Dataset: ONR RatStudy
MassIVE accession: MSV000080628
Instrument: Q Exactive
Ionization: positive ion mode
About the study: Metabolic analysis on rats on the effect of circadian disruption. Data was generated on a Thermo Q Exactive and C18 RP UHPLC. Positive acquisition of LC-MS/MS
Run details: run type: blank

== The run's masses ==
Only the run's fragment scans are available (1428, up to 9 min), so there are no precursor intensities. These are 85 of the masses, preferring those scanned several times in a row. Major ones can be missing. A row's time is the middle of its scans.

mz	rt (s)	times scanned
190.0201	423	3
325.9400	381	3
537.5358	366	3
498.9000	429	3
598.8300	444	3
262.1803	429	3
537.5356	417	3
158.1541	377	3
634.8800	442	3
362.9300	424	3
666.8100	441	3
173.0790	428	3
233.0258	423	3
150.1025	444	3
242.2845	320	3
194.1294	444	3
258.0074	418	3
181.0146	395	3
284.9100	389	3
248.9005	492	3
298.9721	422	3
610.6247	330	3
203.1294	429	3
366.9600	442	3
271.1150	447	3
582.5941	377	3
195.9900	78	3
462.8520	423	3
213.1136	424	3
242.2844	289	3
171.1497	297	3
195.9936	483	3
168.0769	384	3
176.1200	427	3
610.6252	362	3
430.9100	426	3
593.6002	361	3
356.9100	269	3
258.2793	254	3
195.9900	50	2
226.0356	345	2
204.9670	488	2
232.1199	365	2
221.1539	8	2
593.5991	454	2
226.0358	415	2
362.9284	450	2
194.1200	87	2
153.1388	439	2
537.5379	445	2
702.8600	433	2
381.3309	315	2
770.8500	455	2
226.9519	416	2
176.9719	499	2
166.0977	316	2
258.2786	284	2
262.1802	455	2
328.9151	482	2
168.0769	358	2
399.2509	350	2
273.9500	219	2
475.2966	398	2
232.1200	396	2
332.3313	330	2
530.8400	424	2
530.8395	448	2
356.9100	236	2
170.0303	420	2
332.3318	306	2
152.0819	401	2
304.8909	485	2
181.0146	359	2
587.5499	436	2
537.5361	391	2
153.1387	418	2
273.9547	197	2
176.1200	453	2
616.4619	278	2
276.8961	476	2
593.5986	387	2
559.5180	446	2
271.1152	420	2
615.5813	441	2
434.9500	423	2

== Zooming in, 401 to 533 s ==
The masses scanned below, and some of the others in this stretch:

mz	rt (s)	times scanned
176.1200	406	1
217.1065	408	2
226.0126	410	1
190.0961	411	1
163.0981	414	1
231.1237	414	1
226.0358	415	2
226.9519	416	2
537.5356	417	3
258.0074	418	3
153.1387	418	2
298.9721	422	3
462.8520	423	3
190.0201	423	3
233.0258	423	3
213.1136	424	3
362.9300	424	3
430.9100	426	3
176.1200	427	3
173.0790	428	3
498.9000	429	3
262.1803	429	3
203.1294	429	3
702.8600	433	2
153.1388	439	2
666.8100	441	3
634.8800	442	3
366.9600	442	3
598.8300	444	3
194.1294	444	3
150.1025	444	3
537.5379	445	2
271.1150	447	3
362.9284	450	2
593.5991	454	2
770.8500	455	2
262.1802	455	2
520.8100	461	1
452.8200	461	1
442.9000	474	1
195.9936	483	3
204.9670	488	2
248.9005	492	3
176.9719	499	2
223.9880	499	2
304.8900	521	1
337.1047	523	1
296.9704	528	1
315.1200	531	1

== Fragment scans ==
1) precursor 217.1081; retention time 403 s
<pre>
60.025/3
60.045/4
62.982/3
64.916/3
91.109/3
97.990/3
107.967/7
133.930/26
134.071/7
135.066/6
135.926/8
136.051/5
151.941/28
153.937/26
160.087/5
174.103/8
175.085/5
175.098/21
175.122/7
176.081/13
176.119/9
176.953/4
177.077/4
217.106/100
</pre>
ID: Precursor loses C2H2O to 175.098, HNCO to 174.103. No confident formula. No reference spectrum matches.

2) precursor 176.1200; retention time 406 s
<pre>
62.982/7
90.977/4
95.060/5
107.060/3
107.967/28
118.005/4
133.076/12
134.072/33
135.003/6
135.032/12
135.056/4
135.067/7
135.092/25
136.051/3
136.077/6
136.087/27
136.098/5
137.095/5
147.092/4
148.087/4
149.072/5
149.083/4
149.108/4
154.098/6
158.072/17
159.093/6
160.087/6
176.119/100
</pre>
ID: Ion formula probably C10H14N3+.
Assigned peaks:
- 95.060 = C5H7N2+
- 107.060 = C6H7N2+
- 133.076 = C8H9N2+
- 134.072 = C7H8N3+
- 135.092 = C8H11N2+
- 136.087 = C7H10N3+
- 137.095 = C7H11N3+•
- 147.092 = C9H11N2+
- 148.087 = C8H10N3+
- 149.108 = C9H13N2+
- 159.093 = C10H11N2+
- 160.087 = C9H10N3+
- 176.119 = C10H14N3+ precursor

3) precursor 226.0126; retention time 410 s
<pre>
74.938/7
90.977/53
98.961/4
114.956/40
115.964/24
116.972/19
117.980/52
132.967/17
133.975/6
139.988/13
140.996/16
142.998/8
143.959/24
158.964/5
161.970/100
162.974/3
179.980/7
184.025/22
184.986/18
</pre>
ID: Likely inorganic or metal-containing ion.

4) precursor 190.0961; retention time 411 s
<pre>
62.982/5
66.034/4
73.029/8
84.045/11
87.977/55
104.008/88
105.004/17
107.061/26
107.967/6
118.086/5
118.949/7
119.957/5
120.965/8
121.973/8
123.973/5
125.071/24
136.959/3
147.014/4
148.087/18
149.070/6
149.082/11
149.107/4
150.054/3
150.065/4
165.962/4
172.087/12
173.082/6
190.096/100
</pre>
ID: No confident formula. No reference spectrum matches.

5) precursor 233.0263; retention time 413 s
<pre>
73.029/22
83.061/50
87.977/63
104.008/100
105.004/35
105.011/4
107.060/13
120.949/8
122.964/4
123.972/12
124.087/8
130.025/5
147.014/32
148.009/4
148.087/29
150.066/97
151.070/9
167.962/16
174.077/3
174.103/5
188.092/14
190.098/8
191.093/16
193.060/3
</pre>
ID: No confident formula. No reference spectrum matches.

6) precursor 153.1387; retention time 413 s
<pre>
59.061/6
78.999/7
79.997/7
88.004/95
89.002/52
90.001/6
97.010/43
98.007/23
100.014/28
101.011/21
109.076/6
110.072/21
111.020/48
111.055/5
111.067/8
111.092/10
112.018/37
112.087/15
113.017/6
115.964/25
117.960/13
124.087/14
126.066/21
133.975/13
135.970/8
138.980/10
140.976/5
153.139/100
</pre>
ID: Ion formula probably C9H17N2+. This ion alone may not settle the call. Some main peaks are unassigned, so the spectrum may be mixed.

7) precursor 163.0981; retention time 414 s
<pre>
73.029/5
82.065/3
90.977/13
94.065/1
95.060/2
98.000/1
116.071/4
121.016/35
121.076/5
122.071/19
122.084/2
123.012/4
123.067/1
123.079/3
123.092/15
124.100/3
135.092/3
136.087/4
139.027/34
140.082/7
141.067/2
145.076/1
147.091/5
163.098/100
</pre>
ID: Ion formula probably C8H11N4+. This spectrum alone may not be enough to confirm it.

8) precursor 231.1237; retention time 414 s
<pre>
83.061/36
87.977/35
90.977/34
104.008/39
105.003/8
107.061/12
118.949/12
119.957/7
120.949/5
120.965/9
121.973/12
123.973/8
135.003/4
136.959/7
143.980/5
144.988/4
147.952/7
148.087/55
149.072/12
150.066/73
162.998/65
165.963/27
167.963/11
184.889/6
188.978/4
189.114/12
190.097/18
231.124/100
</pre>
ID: Ion formula probably C12H15N4O+. This spectrum alone may not be enough to confirm it.

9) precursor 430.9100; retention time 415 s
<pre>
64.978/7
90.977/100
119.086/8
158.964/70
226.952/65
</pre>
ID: Likely salt cluster ion.

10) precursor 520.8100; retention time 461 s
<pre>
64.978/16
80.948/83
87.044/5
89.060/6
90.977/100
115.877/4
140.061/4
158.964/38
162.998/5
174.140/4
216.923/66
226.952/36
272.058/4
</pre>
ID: Likely inorganic or metal-containing ion.

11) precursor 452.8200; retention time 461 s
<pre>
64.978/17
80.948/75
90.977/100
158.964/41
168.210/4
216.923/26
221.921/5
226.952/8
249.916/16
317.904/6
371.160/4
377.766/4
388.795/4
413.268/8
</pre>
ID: Likely inorganic or metal-containing ion.

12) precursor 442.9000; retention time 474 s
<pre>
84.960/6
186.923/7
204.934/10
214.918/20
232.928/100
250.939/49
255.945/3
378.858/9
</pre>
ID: Likely inorganic or metal-containing ion.

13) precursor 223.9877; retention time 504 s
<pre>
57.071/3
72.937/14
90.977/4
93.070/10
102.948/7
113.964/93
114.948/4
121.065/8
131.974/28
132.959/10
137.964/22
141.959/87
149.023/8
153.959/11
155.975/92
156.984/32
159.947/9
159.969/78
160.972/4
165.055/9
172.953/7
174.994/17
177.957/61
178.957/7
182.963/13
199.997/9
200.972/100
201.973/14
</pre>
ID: Likely inorganic or metal-containing ion.

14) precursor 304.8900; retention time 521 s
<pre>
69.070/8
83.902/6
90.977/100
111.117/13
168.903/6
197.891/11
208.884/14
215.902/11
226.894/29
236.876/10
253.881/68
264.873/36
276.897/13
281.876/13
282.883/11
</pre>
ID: Likely inorganic or metal-containing ion.

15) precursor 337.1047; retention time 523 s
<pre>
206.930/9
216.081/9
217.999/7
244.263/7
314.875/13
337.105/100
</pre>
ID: Ion formula probably C18H18NaO5+.

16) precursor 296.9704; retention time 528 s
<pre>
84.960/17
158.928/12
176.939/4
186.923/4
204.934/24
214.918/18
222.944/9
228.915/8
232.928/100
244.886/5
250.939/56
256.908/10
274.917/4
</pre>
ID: Likely inorganic or metal-containing ion.

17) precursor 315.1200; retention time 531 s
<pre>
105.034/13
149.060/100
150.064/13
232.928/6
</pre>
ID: Ranked ion formulas (unconfirmed): C13H19N2O7+ 0.15. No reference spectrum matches.

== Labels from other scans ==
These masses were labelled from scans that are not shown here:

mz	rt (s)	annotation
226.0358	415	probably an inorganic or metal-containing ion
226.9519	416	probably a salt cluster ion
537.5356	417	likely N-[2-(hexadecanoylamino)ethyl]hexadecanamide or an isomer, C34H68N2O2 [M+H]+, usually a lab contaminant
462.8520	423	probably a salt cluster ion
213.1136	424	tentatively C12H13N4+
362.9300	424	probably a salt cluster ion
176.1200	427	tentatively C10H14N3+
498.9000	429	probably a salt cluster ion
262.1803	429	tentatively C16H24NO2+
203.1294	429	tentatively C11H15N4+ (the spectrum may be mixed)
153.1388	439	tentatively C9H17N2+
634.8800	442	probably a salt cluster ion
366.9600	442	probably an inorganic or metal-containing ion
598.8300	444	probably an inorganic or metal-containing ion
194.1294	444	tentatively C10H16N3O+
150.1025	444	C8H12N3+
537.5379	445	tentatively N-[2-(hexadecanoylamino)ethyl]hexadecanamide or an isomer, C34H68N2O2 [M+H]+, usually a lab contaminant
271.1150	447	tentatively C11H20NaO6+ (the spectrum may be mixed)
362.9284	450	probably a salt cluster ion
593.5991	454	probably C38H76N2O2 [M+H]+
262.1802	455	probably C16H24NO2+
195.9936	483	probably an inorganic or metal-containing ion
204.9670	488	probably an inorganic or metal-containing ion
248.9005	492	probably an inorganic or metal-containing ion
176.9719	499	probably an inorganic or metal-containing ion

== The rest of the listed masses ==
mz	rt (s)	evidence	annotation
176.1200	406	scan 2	tentatively C10H14N3+
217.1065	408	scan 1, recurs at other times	not assigned (perhaps background, or a peak's tail)
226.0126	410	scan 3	probably an inorganic or metal-containing ion
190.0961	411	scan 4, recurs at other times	not assigned (perhaps background, or a peak's tail)
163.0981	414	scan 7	tentatively C8H11N4+
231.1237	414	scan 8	tentatively C12H15N4O+
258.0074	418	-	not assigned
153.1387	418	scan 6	tentatively C9H17N2+ (the spectrum may be mixed)
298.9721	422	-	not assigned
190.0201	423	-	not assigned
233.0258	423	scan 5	not assigned
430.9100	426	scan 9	probably a salt cluster ion
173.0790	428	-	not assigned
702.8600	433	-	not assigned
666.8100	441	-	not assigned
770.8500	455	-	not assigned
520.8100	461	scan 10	probably an inorganic or metal-containing ion
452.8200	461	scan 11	probably an inorganic or metal-containing ion
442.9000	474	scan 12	probably an inorganic or metal-containing ion
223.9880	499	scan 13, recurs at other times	probably an inorganic or metal-containing ion (perhaps background, or a peak's tail)
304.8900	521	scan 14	probably an inorganic or metal-containing ion
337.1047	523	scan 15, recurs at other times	tentatively C18H18NaO5+ (perhaps background, or a peak's tail)
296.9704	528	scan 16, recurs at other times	probably an inorganic or metal-containing ion (perhaps background, or a peak's tail)
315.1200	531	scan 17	not assigned